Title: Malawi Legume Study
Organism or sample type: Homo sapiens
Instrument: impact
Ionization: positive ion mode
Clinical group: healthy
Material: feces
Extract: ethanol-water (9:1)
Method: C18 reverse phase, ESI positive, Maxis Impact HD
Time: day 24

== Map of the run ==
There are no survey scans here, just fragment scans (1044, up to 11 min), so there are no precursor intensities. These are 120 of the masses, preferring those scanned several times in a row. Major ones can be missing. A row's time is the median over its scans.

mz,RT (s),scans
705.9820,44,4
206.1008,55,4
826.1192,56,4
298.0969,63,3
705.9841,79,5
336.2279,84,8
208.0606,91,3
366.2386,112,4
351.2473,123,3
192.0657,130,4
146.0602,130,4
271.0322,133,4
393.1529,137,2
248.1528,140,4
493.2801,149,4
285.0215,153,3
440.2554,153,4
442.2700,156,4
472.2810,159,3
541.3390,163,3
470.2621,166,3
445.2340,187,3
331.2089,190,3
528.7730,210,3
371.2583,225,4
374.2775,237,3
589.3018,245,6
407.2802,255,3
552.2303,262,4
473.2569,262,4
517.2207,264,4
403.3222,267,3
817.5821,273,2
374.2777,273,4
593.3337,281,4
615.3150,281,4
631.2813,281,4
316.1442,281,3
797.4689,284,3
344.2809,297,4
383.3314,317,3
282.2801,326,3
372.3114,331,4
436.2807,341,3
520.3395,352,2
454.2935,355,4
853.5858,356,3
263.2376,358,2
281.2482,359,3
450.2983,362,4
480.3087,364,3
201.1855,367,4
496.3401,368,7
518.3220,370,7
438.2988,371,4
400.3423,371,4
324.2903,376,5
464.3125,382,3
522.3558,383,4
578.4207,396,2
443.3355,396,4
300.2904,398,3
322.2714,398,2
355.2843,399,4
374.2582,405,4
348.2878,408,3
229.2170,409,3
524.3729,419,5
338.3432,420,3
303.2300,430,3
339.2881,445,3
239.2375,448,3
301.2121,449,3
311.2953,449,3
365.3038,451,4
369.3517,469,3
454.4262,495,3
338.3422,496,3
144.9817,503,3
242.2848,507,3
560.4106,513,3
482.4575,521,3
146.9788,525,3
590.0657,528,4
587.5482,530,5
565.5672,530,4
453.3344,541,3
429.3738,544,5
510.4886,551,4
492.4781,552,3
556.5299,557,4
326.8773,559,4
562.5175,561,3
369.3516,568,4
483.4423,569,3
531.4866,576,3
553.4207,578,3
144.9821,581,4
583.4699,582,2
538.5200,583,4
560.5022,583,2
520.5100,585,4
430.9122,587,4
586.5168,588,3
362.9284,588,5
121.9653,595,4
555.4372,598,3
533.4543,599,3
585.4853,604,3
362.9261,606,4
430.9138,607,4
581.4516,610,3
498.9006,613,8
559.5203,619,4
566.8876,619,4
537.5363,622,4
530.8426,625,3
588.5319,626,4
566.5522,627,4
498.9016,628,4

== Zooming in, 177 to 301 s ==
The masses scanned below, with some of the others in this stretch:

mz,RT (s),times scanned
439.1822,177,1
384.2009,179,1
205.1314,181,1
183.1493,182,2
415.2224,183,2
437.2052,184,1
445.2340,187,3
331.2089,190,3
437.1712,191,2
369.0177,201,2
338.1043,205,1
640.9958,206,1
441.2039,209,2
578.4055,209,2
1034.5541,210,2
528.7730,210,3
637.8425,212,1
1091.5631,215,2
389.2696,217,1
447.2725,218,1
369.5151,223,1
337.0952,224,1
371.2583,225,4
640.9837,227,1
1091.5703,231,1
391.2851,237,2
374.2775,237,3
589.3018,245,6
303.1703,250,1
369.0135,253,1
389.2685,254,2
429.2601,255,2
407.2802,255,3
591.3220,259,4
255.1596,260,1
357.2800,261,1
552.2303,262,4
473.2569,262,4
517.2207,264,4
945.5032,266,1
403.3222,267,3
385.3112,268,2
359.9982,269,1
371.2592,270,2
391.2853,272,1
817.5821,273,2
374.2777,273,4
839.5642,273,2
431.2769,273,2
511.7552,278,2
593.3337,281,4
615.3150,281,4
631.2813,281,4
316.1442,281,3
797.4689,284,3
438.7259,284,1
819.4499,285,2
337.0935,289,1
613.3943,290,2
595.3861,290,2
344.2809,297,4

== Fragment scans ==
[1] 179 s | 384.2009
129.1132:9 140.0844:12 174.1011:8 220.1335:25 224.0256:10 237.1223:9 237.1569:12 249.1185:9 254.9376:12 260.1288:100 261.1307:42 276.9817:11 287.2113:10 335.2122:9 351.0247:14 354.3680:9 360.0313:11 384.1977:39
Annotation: Fragments with one fitting formula: 129.1132 C5H13N4+.

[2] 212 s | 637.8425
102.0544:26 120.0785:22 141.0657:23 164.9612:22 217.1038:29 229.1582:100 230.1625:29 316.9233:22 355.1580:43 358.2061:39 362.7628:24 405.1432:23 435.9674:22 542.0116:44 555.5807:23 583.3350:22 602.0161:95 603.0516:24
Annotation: Fragments with one fitting formula: 141.0657 C6H9N2O2+, 102.0544 C4H8NO2+.

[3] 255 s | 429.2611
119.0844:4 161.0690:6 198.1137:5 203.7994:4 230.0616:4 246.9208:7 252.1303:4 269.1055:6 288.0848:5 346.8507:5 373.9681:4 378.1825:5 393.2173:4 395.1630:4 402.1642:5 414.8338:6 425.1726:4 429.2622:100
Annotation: Ion formula probably C24H38NaO5+. A better scan would help confirm this.

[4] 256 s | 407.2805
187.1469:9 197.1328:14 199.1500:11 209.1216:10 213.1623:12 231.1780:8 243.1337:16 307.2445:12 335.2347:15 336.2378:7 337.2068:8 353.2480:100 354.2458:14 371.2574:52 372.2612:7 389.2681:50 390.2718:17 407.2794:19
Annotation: [M+H]+ of C24H38O5; best candidate, uncertain: 3-alpha-7-beta-12-keto, CC(CCC(=O)O)C1CCC2C3C(O)CC4CC(O)CCC4(C)C3CC(=O)C12C. Likely class: Steroids and steroid derivatives.
Assigned peaks: 187.1469 = C14H19+ | 197.1328 = C15H17+ | 213.1623 = C16H21+ | 335.2347 = C24H31O+ | 353.2480 = C24H33O2+ | 371.2574 = C24H35O3+ | 389.2681 = C24H37O4+ | 407.2794 = precursor
Ranked candidates for C24H38O5 [M+H]+: 3-alpha-7-beta-12-keto, CC(CCC(=O)O)C1CCC2C3C(O)CC4CC(O)CCC4(C)C3CC(=O)C12C: 0.55 | 3alpha,12beta-Dihydroxy-11-oxo-5beta-cholan-24-oic Acid, CC(CCC(=O)O)C1CCC2C3CCC4CC(O)CCC4(C)C3C(=O)C(O)C12C: 0.05 | CC(CCC(=O)O)C1CC(=O)C2C3CCC4CC(O)CCC4(C)C3CC(O)C12C: 0.04 | not listed: 0.36

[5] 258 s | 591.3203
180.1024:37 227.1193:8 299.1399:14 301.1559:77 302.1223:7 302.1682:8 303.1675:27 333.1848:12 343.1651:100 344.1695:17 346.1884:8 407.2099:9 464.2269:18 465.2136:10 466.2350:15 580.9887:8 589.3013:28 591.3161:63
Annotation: Ion formula probably C33H43N4O6+. Likely class: Tetrapyrroles and derivatives.
Assigned peaks: 180.1024 = C10H14NO2+ | 299.1399 = C17H19N2O3+ | 301.1559 = C17H21N2O3+ | 333.1848 = C23H25O2+ | 343.1651 = C19H23N2O4+ | 465.2136 = C25H29N4O5+ | 591.3161 = precursor

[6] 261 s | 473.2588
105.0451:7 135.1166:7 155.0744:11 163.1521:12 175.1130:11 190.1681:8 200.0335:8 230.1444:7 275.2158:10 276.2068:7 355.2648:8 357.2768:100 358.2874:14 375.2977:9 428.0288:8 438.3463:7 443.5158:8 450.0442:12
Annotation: Composition C24H41O7S+; not identified further. A better scan would help confirm this. Some main peaks are unassigned, so the spectrum may be mixed.

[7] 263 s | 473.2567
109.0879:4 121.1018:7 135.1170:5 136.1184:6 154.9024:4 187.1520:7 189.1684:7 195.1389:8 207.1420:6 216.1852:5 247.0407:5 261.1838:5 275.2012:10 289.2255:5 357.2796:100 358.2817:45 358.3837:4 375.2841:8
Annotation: C24H41O7S+; most likely C24H40O7S as [M+H]+. No structure assigned.

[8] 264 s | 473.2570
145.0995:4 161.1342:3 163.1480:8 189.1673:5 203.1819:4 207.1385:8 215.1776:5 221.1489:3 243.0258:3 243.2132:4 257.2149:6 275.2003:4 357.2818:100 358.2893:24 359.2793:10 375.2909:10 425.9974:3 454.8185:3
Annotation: C24H41O7S+; most likely C24H40O7S as [M+H]+. No structure assigned. Likely class: Steroids and steroid derivatives.
Assigned peaks: 163.1480 = C12H19+ | 189.1673 = C11H25S+ | 203.1819 = C12H27S+ | 207.1385 = C13H19O2+ | 357.2818 = C21H41O2S+ | 359.2793 = C20H39O5+ | 375.2909 = C24H39O3+
Ranked candidates for C24H40O7S [M+H]+: Chenodeoxycholic acid sulfate, CC(CCC(=O)O)C1CCC2C3C(OS(=O)(=O)O)CC4CC(O)CCC4(C)C3CCC12C: 0.15 | not listed: 0.85

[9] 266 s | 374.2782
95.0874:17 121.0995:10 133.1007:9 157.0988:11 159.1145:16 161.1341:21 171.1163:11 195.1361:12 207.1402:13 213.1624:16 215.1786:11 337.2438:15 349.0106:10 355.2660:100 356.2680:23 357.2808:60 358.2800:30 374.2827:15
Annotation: Fragments with one fitting formula: 171.1163 C13H15+, 133.1007 C10H13+.

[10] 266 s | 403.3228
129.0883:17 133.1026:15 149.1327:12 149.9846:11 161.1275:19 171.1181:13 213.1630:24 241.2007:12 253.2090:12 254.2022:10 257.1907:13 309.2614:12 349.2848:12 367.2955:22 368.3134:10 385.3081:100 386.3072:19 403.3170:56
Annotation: Fragments with one fitting formula: 149.1327 C11H17+. Candidate ion formulas, none certain: C26H43O3+ 0.25.

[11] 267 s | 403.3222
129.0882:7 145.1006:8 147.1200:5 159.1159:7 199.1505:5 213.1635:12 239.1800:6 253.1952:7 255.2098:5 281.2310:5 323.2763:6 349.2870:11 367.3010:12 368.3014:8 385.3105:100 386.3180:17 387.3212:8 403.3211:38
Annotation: Tentatively CC(CCC(O)CCO)C1CCC2C3C(O)CC4CC(O)CCC4(C)C3CC(O)C12C or a related isomer (C26H46O5, [M+H-2H2O]+). Likely class: Steroids and steroid derivatives.
Assigned peaks: 145.1006 = C11H13+ | 159.1159 = C12H15+ | 213.1635 = C16H21+ | 255.2098 = C19H27+ | 349.2870 = C26H37+ | 367.3010 = C26H39O+ | 385.3105 = C26H41O2+ | 386.3180 = C26H42O2+• | 403.3211 = precursor

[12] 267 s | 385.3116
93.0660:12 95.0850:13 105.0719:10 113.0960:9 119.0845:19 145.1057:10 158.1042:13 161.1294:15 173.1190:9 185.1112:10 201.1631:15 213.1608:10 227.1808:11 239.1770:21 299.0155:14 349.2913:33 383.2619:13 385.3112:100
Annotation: Ion formula probably C26H41O2+. A better scan would help confirm this.

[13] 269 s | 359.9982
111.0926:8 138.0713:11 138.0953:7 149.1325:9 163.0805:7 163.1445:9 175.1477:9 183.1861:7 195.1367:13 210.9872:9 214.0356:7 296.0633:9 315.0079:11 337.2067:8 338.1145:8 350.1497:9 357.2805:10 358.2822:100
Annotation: Fragments with one fitting formula: 149.1325 C11H17+.

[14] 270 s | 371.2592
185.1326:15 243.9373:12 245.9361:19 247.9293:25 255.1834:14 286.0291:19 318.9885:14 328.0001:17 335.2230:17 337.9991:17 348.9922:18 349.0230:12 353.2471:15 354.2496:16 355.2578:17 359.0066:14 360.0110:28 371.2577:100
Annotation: Composition C24H35O3+; not identified further. A better scan would help confirm this. Some main peaks are unassigned, so the spectrum may be mixed.

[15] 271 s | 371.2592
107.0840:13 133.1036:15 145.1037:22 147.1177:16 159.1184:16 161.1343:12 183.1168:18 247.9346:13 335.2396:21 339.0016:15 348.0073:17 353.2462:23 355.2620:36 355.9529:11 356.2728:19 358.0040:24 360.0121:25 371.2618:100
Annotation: Fragments with one fitting formula: 147.1177 C11H15+.

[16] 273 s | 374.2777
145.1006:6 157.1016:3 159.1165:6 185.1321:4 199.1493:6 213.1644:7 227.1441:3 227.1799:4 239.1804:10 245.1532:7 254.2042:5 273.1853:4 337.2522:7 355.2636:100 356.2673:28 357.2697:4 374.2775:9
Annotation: Fragments with one fitting formula: 159.1165 C12H15+, 145.1006 C11H13+.

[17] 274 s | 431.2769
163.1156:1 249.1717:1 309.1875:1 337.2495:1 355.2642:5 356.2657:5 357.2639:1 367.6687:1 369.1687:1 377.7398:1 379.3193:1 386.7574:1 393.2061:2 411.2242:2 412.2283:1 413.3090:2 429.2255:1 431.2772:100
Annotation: Ion formula probably C24H40NaO5+.

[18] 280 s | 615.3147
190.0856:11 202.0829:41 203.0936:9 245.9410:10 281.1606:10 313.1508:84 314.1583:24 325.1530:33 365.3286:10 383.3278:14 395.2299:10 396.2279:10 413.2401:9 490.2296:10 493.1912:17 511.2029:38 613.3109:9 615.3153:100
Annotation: [M+Na]+ of C33H44N4O6; best candidate, uncertain: Urobilinogen, CCC1=C(C)C(Cc2[nH]c(Cc3[nH]c(CC4NC(=O)C(C)=C4CC)c(C)c3CCC(=O)O)c(CCC(=O)O)c2C)NC1=O. Likely class: Tetrapyrroles and derivatives.
Assigned peaks: 190.0856 = C11H12NO2+ | 490.2296 = C26H33N3NaO5+
Ranked candidates for C33H44N4O6 [M+Na]+: Urobilinogen, CCC1=C(C)C(Cc2[nH]c(Cc3[nH]c(CC4NC(=O)C(C)=C4CC)c(C)c3CCC(=O)O)c(CCC(=O)O)c2C)NC1=O: 0.58 | CCC1=C(C)C(Cc2[nH]c(Cc3[nH]c(CC4NC(=O)C(CC)=C4C)c(C)c3CCC(=O)O)c(CCC(=O)O)c2C)NC1=O: 0.07 | not listed: 0.35

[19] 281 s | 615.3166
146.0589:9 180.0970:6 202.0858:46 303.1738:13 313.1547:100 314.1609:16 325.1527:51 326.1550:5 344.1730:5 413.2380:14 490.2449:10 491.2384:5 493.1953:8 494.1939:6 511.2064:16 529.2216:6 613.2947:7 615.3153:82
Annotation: [M+Na]+ of C33H44N4O6; best candidate, uncertain: Urobilinogen, CCC1=C(C)C(Cc2[nH]c(Cc3[nH]c(CC4NC(=O)C(C)=C4CC)c(C)c3CCC(=O)O)c(CCC(=O)O)c2C)NC1=O. Likely class: Tetrapyrroles and derivatives.
Assigned peaks: 180.0970 = C5H14N3O4+ | 202.0858 = C12H12NO2+ | 303.1738 = C22H23O+ | 344.1730 = C20H23N3NaO+ | 491.2384 = C28H36NaO6+ | 511.2064 = C30H32NaO6+ | 615.3153 = precursor
Ranked candidates for C33H44N4O6 [M+Na]+: Urobilinogen, CCC1=C(C)C(Cc2[nH]c(Cc3[nH]c(CC4NC(=O)C(C)=C4CC)c(C)c3CCC(=O)O)c(CCC(=O)O)c2C)NC1=O: 0.60 | CCC1=C(C)C(Cc2[nH]c(Cc3[nH]c(CC4NC(=O)C(CC)=C4C)c(C)c3CCC(=O)O)c(CCC(=O)O)c2C)NC1=O: 0.07 | not listed: 0.33

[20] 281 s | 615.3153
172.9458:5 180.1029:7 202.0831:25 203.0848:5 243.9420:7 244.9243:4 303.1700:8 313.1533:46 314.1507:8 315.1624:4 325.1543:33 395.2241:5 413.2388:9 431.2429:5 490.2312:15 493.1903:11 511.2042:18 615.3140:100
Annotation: [M+Na]+ of C33H44N4O6; best candidate, uncertain: Urobilinogen, CCC1=C(C)C(Cc2[nH]c(Cc3[nH]c(CC4NC(=O)C(C)=C4CC)c(C)c3CCC(=O)O)c(CCC(=O)O)c2C)NC1=O. Likely class: Tetrapyrroles and derivatives.
Assigned peaks: 315.1624 = C11H24N4NaO5+ | 615.3140 = precursor
Ranked candidates for C33H44N4O6 [M+Na]+: Urobilinogen, CCC1=C(C)C(Cc2[nH]c(Cc3[nH]c(CC4NC(=O)C(C)=C4CC)c(C)c3CCC(=O)O)c(CCC(=O)O)c2C)NC1=O: 0.58 | CCC1=C(C)C(Cc2[nH]c(Cc3[nH]c(CC4NC(=O)C(CC)=C4C)c(C)c3CCC(=O)O)c(CCC(=O)O)c2C)NC1=O: 0.07 | not listed: 0.35

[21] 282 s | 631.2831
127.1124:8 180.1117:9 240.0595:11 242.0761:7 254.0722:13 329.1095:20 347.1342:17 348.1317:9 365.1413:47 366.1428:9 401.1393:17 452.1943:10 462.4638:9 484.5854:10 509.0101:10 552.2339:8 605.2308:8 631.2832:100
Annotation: Fragments with one fitting formula: 127.1124 C8H15O+. Candidate ion formulas, none certain: C27H43N4O13+ 0.12.

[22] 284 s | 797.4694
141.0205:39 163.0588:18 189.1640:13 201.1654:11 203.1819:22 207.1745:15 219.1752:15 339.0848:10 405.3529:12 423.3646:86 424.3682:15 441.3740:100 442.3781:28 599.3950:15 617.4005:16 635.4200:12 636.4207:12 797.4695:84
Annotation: Tentatively Soyasaponin III, CC1(C)CC(O)C2(C)CCC3(C)C(=CCC4C5(C)CCC(OC6OC(C(=O)O)C(O)C(O)C6OC6OC(CO)C(O)C(O)C6O)C(C)(CO)C5CCC43C)C2C1 or a related isomer (C42H68O14, [M+H]+).

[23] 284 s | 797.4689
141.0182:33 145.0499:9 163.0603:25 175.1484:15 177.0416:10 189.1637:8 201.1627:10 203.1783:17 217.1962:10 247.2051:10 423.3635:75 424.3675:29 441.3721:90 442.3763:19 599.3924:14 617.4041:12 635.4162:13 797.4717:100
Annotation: Tentatively Soyasaponin III, CC1(C)CC(O)C2(C)CCC3(C)C(=CCC4C5(C)CCC(OC6OC(C(=O)O)C(O)C(O)C6OC6OC(CO)C(O)C(O)C6O)C(C)(CO)C5CCC43C)C2C1 or a related isomer (C42H68O14, [M+H]+). Likely class: Prenol lipids.
Assigned peaks: 141.0182 = C6H5O4+ | 145.0499 = C6H9O4+ | 163.0603 = C6H11O5+ | 175.1484 = C13H19+ | 189.1637 = C14H21+ | 201.1627 = C15H21+ | 203.1783 = C15H23+ | 217.1962 = C16H25+ | 247.2051 = C17H27O+ | 423.3635 = C30H47O+ | 441.3721 = C30H49O2+ | 599.3924 = C36H55O7+ | 617.4041 = C36H57O8+ | 635.4162 = C36H59O9+ | 797.4717 = precursor

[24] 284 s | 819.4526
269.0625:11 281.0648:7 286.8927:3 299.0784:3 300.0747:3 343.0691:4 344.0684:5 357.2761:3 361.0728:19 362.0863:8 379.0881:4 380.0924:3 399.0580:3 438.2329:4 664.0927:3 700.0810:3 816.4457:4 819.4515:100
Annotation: Comes out with scan 22, and the two masses fit one molecule, C42H68O14, as [M+H]+ there and [M+Na]+ here. So this ion is probably C42H68NaO14+.

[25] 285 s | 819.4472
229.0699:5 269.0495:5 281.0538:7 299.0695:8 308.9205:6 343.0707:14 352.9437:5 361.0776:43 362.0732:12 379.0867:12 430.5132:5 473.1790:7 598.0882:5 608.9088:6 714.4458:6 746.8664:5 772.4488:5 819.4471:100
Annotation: Elutes with scan 22, and the two masses fit one molecule, C42H68O14, as [M+H]+ there and [M+Na]+ here. So this ion is probably C42H68NaO14+.
Assigned peaks: 229.0699 = C10H13O6+ | 269.0495 = C8H13O10+ | 361.0776 = C14H17O11+ | 379.0867 = C14H19O12+ | 473.1790 = C23H30NaO9+ | 819.4471 = precursor
Ranked candidates for C42H68O14 [M+Na]+: Soyasaponin III, CC1(C)CC(O)C2(C)CCC3(C)C(=CCC4C5(C)CCC(OC6OC(C(=O)O)C(O)C(O)C6OC6OC(CO)C(O)C(O)C6O)C(C)(CO)C5CCC43C)C2C1: 0.31 | CC1(C)CC2C3=CCC4C5(C)CCC(OC6OC(C(=O)O)C(O)C(O)C6OC6OC(CO)C(O)C(O)C6O)C(C)(CO)C5CCC4(C)C3(C)CCC2(C)CC1O: 0.06 | CC1(C)CCC2(CO)C(O)CC3(C)C(=CCC4C5(C)CCC(OC6OC(C(=O)O)C(O)C(O)C6OC6OC(CO)C(O)C(O)C6O)C(C)(C)C5CCC43C)C2C1: 0.06 | CC1(C)CCC2(C(=O)O)CCC3(C)C(CCC4C5(C)CCCC(C)(OC6OC(C(=O)O)C(O)C(O)C6OC6OC(CO)C(O)C(O)C6O)C5CCC43C)C2(C)C1: 0.03 | not listed: 0.54

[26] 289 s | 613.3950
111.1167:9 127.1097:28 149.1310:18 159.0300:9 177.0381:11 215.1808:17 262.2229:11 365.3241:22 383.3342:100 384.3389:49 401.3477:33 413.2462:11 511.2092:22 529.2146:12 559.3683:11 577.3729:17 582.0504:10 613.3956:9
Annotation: Composition C33H57O10+; not identified further. A better scan would help confirm this.

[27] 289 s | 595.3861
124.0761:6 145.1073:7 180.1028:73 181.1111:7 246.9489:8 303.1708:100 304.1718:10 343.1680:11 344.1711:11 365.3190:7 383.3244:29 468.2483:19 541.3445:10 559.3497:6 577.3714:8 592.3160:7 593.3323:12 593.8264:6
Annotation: Composition C33H55O9+; not identified further. A better scan would help confirm this. Some main peaks are unassigned, so the spectrum may be mixed.

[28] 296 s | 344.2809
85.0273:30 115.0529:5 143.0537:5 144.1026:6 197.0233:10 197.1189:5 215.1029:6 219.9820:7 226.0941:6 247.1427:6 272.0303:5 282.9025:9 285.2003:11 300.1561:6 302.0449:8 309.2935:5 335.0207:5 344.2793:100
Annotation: Composition C19H38NO4+; not identified further. A better scan would help confirm this.

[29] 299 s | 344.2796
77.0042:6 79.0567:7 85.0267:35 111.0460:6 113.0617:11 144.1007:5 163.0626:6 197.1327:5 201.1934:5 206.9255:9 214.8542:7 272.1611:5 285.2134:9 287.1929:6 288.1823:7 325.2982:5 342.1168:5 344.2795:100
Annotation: Composition C19H38NO4+; not identified further. A better scan would help confirm this.

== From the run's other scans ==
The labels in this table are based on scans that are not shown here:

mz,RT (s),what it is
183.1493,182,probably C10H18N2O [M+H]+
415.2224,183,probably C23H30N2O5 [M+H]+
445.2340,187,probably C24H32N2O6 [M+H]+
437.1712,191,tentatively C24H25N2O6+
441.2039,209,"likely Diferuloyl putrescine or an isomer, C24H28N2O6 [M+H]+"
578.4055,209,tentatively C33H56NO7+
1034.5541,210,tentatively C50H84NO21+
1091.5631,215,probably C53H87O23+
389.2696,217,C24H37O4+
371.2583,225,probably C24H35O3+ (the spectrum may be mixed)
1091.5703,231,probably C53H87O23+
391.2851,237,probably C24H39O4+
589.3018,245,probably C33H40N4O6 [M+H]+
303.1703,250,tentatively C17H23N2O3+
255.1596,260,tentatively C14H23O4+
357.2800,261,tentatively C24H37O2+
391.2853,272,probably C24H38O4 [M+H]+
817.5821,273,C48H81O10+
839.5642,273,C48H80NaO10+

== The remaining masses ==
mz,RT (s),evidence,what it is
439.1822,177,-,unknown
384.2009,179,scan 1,unknown
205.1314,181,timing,probably [M+Na]+ of the molecule that gives 183.1493 (C10H18N2O)
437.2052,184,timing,probably [M+Na]+ of the molecule that gives 415.2224 (C23H30N2O5)
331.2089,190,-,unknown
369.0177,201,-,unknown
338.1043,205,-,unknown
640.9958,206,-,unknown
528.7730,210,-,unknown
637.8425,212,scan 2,unknown
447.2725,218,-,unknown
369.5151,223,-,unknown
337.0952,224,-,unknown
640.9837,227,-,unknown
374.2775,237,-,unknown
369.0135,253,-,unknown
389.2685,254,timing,probably [M+H-H2O]+ of the molecule that gives 407.2802 (tentatively 3-alpha-7-beta-12-keto)
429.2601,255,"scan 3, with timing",probably [M+Na]+ of the molecule that gives 407.2802 (tentatively 3-alpha-7-beta-12-keto)
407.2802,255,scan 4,"tentatively 3-alpha-7-beta-12-keto, C24H38O5 [M+H]+"
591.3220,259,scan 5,tentatively C33H43N4O6+
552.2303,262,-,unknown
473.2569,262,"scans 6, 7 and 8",probably C24H40O7S [M+H]+
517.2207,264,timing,probably [M+2Na-H]+ of the molecule that gives 473.2569 (C24H40O7S)
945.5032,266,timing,probably [2M+H]+ of the molecule that gives 473.2569 (C24H40O7S)
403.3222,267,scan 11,"tentatively CC(CCC(O)CCO)C1CCC2C3C(O)CC4CC(O)CCC4(C)C3CC(O)C12C or an isomer, C26H46O5 [M+H-2H2O]+"
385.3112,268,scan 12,tentatively C26H41O2+
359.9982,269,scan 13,unknown
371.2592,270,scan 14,probably C24H35O3+ (the spectrum may be mixed)
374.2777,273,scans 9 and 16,unknown
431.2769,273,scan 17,tentatively C24H40NaO5+
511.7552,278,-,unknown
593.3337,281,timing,probably [M+H]+ of the molecule that gives 615.3150 (tentatively Urobilinogen)
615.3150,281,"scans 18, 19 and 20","tentatively Urobilinogen, C33H44N4O6 [M+Na]+"
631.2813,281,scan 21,unknown
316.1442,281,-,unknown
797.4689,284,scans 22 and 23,"tentatively Soyasaponin III or an isomer, C42H68O14 [M+H]+"
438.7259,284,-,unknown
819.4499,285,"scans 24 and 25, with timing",probably [M+Na]+ of the molecule that gives 797.4689 (tentatively Soyasaponin III or an isomer)
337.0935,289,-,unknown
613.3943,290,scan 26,probably C33H57O10+
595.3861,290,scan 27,probably C33H55O9+ (the spectrum may be mixed)
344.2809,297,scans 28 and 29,probably C19H38NO4+

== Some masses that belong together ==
- At 182 s, 2 masses probably come from one molecule, C10H18N2O: 183.1493 [M+H]+ and 205.1314 [M+Na]+.
- At 183 s, 2 masses probably come from one molecule, C23H30N2O5: 415.2224 [M+H]+ and 437.2052 [M+Na]+.
- At 255 s, 3 masses probably come from one molecule, tentatively 3-alpha-7-beta-12-keto (C24H38O5): 407.2802 [M+H]+, 429.2601 [M+Na]+ and 389.2685 [M+H-H2O]+.
- At 262 s, 3 masses probably come from one molecule, C24H40O7S: 473.2569 [M+H]+, 517.2207 [M+2Na-H]+ and 945.5032 [2M+H]+.
- At 281 s, 2 masses probably come from one molecule, tentatively Urobilinogen (C33H44N4O6): 615.3150 [M+Na]+ and 593.3337 [M+H]+.
- At 284 s, 2 masses probably come from one molecule, tentatively Soyasaponin III or an isomer (C42H68O14): 797.4689 [M+H]+ and 819.4499 [M+Na]+.